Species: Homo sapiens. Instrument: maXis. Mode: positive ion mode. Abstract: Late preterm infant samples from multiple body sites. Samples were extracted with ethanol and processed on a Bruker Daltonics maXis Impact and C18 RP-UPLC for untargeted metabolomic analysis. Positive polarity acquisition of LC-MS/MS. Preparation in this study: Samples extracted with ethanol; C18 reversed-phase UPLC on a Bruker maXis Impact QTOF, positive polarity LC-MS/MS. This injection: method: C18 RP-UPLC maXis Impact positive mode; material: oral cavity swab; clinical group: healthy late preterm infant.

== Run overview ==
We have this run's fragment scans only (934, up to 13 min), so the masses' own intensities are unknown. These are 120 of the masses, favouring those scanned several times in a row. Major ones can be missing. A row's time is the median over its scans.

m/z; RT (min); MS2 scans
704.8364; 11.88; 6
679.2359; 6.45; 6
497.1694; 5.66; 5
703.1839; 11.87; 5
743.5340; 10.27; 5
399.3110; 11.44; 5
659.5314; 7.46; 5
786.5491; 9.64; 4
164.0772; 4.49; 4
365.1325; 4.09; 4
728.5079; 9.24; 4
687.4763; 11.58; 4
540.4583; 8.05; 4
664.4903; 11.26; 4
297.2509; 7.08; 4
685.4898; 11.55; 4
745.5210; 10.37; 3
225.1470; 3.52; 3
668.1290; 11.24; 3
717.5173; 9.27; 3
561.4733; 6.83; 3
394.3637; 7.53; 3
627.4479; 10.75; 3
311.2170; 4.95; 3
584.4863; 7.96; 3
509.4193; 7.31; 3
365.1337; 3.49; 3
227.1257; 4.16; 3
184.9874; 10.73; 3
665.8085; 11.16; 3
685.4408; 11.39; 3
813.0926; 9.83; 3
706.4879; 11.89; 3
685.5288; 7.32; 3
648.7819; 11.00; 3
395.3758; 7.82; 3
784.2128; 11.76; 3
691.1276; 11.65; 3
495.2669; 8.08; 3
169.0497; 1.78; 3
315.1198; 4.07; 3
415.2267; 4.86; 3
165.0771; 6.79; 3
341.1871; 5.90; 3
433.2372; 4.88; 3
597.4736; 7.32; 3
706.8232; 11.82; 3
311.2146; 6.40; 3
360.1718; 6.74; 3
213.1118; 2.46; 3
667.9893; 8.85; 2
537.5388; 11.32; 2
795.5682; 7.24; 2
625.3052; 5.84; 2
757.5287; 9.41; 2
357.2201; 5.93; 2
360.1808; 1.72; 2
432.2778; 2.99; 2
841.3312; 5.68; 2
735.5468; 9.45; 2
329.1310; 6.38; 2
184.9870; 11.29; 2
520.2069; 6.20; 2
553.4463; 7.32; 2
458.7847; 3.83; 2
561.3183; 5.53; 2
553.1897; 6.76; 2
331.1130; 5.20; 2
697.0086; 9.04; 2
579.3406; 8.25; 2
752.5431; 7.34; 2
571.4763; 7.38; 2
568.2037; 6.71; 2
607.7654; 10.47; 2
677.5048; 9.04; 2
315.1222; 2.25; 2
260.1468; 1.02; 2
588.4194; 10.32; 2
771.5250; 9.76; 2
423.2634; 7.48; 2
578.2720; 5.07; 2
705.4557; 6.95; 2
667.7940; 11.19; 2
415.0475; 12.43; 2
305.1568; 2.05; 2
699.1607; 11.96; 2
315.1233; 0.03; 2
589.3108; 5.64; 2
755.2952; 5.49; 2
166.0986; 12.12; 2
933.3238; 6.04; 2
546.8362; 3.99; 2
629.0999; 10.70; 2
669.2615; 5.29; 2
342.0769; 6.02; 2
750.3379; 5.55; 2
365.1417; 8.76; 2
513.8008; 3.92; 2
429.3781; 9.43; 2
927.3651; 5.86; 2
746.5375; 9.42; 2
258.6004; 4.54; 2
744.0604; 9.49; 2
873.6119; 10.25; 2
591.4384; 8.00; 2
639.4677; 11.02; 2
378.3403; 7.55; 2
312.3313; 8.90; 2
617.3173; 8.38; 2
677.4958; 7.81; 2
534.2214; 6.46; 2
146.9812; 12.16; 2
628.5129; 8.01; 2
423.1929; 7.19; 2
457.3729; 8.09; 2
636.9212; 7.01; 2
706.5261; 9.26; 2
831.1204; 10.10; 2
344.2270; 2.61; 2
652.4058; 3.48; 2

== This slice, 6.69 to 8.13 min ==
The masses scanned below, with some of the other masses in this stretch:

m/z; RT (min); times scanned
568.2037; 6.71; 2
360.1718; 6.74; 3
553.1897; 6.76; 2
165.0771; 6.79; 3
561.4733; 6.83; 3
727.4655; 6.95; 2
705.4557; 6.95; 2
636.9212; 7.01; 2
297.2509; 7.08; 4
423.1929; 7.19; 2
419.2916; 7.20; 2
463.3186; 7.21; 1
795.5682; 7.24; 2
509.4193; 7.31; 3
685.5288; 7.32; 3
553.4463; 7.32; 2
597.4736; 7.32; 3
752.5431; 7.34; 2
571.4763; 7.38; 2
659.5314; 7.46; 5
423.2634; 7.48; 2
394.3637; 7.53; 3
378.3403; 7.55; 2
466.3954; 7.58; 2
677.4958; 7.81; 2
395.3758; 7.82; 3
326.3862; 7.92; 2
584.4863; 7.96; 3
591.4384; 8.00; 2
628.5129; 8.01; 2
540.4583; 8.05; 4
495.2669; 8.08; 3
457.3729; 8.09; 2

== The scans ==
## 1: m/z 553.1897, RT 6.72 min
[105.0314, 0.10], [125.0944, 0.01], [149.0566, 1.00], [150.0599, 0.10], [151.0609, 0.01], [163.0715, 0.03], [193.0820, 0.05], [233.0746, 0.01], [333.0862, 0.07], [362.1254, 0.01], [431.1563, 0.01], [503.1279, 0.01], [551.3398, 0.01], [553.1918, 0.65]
Candidate ion formulas, none certain: C25H34ClN4O6S+ 0.08. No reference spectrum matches.

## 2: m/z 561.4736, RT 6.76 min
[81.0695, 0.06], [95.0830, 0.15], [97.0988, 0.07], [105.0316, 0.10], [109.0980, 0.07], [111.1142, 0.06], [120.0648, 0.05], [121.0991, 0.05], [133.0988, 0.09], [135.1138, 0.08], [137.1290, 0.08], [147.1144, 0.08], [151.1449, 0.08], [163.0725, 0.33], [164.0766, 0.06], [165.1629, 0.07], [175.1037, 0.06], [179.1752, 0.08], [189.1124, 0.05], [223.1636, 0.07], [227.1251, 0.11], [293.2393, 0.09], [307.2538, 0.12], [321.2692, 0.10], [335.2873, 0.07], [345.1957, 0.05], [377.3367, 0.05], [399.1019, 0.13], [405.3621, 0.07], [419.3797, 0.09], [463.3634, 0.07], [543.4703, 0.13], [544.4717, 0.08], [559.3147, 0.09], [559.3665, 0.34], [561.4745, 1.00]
By mass alone: 120.0648 C4H10NO3+. No confident formula. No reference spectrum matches.

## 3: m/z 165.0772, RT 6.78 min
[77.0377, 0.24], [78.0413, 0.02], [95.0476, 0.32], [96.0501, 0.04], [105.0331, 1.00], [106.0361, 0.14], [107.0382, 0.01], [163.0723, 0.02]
Candidate ion formulas, none certain: C7H9N4O+ 0.86. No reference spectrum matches.

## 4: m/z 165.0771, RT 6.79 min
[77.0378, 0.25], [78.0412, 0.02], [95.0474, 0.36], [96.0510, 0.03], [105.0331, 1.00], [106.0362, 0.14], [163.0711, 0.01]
Candidate ion formulas, none certain: C7H9N4O+ 0.82. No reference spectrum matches.

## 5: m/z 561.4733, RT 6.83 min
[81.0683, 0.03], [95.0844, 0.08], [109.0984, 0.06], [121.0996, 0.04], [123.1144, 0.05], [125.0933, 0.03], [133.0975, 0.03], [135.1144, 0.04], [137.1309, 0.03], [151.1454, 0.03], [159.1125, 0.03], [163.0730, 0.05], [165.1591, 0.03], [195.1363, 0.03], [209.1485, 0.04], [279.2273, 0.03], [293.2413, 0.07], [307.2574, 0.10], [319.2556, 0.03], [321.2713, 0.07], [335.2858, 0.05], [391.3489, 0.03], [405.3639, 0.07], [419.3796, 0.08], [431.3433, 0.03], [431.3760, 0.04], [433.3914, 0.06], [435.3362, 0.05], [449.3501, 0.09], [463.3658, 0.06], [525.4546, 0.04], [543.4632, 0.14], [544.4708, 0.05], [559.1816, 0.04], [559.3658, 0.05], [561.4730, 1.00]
Precursor loses H2O to 543.4632, 2 H2O to 525.4546. No confident formula. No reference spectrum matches.

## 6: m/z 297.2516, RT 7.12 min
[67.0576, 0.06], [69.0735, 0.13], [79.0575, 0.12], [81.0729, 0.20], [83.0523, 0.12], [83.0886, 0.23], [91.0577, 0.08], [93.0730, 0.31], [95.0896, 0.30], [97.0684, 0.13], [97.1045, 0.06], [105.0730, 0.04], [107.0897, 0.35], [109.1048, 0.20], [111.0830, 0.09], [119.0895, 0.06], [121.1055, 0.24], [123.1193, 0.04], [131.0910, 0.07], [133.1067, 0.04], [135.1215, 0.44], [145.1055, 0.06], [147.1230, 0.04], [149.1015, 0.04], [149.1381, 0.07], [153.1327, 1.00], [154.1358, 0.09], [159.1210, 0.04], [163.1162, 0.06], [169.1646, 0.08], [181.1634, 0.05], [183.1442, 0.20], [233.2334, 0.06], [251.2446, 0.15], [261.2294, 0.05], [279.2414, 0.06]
Precursor loses CH2O2 to 251.2446. By mass alone: 149.1381 C5H17N4O+. No confident formula. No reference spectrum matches.

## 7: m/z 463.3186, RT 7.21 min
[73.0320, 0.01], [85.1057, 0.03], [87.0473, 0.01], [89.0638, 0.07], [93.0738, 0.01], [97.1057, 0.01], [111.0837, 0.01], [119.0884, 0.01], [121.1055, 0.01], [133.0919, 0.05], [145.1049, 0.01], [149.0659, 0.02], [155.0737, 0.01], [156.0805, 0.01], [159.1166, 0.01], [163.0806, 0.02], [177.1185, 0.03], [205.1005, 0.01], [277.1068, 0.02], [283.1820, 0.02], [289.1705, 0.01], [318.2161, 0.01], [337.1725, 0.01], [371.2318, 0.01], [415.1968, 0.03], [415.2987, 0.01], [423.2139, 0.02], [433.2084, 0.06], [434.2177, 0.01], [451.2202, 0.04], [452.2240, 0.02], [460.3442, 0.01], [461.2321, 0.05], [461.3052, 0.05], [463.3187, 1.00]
Best ion formula, uncertain: C24H44N2NaO5+. This ion alone may not settle the call.

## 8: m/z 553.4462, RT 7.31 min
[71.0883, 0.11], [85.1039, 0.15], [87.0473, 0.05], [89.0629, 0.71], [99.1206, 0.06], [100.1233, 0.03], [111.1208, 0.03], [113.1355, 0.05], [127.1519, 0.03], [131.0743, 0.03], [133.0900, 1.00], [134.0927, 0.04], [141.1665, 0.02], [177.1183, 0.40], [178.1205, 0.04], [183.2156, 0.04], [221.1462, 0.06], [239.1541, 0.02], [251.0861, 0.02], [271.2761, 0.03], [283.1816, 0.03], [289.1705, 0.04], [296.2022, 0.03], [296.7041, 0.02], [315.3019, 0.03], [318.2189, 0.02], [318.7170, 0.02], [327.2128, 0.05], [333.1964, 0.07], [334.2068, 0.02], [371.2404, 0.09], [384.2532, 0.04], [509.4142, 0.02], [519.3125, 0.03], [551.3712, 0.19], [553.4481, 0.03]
Best ion formula, uncertain: C28H61N2O8+. This ion alone may not settle the call. Some main peaks are unassigned, so the spectrum may be mixed.

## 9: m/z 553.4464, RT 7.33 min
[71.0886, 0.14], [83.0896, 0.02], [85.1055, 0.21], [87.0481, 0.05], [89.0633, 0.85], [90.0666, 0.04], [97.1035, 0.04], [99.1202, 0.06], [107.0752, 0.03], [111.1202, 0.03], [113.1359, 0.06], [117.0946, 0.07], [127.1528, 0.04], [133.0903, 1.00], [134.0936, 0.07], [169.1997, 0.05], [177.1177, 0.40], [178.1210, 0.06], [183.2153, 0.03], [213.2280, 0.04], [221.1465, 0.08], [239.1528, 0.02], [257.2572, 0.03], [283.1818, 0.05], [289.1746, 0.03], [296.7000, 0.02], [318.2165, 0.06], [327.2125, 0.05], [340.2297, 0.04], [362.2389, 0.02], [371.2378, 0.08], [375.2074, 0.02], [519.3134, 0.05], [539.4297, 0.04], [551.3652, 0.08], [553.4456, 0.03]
Best ion formula, uncertain: C28H61N2O8+. This ion alone may not settle the call. Some main peaks are unassigned, so the spectrum may be mixed.

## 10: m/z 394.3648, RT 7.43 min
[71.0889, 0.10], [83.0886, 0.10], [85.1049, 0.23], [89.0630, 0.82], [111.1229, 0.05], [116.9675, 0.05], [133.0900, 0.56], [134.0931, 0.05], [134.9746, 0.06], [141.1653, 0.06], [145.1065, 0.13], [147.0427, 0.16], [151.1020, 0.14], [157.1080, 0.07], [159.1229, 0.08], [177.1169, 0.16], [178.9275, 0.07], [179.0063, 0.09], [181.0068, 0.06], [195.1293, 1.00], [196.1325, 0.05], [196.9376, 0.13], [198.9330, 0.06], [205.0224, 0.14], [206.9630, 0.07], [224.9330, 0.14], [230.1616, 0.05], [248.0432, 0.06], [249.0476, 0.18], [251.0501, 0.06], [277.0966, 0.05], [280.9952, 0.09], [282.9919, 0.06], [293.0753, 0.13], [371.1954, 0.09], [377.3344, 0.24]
Precursor loses NH3 to 377.3344. By mass alone: 141.1653 C10H21+. No confident formula. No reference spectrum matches.

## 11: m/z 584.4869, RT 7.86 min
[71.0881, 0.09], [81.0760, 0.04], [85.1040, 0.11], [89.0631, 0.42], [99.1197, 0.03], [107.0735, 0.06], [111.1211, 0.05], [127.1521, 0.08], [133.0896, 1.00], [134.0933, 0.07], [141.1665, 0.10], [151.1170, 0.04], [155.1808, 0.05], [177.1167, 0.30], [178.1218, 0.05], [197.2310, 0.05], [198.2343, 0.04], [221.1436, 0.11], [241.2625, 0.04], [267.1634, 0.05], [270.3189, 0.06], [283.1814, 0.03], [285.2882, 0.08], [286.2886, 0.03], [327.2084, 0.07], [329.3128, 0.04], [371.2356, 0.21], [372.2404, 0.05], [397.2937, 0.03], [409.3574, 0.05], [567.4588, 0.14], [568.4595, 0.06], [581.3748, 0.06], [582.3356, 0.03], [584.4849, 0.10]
Precursor loses NH3 to 567.4588. By mass alone: 155.1808 C11H23+. No confident formula. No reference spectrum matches.

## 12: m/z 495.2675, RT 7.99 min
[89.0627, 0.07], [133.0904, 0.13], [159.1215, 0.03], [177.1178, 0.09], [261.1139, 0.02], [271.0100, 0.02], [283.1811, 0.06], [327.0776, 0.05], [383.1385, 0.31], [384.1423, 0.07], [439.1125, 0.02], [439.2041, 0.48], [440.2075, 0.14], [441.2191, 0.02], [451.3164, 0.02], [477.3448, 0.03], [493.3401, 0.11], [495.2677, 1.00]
Tentatively tris(4-tert-butylphenyl) phosphate, CC(C)(C)c1ccc(OP(=O)(Oc2ccc(C(C)(C)C)cc2)Oc2ccc(C(C)(C)C)cc2)cc1 (C30H39O4P, [M+H]+). Likely class: Organic phosphoric acids and derivatives.
Peak formulas, by exact mass: 495.2677 = C30H40O4P+ precursor | 441.2191 = C26H34O4P+ loss of C4H6 | 439.2041 = C26H32O4P+ loss of C4H8 | 383.1385 = C22H24O4P+ loss of C8H16 | 327.0776 = C18H16O4P+ loss of C12H24
Candidates for C30H39O4P [M+H]+, with the chance of each: tris(4-tert-butylphenyl) phosphate, CC(C)(C)c1ccc(OP(=O)(Oc2ccc(C(C)(C)C)cc2)Oc2ccc(C(C)(C)C)cc2)cc1, p=0.63 | Tris(tert-butylphenyl) phosphate, CC(C)(C)c1ccccc1OP(=O)(Oc1ccccc1C(C)(C)C)Oc1ccccc1C(C)(C)C, p=0.04 | tris(3-tert-butylphenyl) phosphate, CC(C)(C)c1cccc(OP(=O)(Oc2cccc(C(C)(C)C)c2)Oc2cccc(C(C)(C)C)c2)c1, p=0.03 | other, p=0.30

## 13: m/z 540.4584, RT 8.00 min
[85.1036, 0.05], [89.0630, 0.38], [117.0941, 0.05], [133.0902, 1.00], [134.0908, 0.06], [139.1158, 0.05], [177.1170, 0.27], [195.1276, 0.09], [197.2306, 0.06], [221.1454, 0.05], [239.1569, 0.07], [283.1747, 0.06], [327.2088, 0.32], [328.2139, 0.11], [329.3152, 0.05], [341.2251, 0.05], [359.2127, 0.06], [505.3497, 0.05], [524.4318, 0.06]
Best ion formula, uncertain: C32H62NO5+. A better scan would help confirm this.
Peak formulas, by exact mass: 524.4318 = C31H58NO5+ loss of CH4

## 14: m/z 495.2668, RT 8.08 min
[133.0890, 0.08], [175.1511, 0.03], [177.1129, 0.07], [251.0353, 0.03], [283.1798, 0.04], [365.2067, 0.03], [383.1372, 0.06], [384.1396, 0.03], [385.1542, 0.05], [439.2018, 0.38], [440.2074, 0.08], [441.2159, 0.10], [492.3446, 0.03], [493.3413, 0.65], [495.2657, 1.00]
Best ion formula, uncertain: C30H40O4P+. A better scan would help confirm this.

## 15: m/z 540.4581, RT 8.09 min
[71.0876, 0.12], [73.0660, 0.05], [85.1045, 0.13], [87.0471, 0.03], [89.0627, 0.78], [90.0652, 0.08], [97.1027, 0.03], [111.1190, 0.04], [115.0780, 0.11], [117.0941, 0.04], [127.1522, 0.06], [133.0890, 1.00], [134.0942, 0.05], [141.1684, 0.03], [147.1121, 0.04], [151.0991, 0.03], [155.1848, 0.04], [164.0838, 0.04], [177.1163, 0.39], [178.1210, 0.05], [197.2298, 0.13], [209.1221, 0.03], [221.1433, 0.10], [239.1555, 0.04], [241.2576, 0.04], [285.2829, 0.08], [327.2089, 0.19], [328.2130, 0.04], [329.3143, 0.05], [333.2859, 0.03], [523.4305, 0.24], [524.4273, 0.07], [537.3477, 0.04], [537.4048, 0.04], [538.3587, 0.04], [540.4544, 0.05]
Best ion formula, uncertain: C32H62NO5+. A better scan would help confirm this.
Peak formulas, by exact mass: 524.4273 = C31H58NO5+ loss of CH4 | 523.4305 = C32H59O5+ loss of NH3 | 73.0660 = C4H9O+

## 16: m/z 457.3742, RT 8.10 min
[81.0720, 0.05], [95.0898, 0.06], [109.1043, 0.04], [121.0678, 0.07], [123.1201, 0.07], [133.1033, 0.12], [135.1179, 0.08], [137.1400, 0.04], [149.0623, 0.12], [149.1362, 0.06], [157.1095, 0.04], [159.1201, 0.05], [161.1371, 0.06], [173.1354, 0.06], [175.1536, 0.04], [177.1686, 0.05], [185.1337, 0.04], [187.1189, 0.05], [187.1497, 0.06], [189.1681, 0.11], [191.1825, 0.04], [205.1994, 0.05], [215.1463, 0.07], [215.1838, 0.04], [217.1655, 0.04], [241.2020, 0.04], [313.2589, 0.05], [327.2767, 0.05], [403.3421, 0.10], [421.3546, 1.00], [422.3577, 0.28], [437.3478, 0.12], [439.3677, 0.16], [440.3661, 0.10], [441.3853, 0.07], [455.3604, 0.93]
Precursor loses 2 H2O to 421.3546. By mass alone: 135.1179 C10H15+. No confident formula. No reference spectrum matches.

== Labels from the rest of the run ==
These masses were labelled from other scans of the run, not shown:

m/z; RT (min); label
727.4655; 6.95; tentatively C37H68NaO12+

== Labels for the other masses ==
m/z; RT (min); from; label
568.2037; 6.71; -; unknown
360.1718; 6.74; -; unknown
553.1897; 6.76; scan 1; unknown
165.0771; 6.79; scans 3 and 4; unknown
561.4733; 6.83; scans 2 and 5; unknown
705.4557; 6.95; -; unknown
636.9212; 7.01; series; probably an ethoxylated polymer, in a series with steps of C2H4O
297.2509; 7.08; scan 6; unknown
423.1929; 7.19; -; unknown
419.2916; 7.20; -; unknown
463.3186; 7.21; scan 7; tentatively C24H44N2NaO5+
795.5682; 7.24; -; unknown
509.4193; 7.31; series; probably an ethoxylated polymer, in a series with steps of C2H4O
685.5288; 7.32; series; probably an ethoxylated polymer, in a series with steps of C2H4O
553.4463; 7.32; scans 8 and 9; tentatively C28H61N2O8+ (the spectrum may be mixed)
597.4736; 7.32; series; probably an ethoxylated polymer, in a series with steps of C2H4O
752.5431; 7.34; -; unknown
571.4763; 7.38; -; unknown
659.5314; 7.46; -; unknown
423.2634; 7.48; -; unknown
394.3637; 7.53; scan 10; unknown
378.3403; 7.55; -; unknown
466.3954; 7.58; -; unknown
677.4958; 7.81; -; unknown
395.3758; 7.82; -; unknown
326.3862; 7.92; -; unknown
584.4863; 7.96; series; probably an ethoxylated polymer, in a series with steps of C2H4O
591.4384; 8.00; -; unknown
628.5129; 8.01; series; probably an ethoxylated polymer, in a series with steps of C2H4O
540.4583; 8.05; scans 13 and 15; tentatively C32H62NO5+, in a PEG-type series, so probably a contaminant
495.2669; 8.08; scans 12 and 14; tentatively tris(4-tert-butylphenyl) phosphate, C30H39O4P [M+H]+, usually a lab contaminant
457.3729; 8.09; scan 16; unknown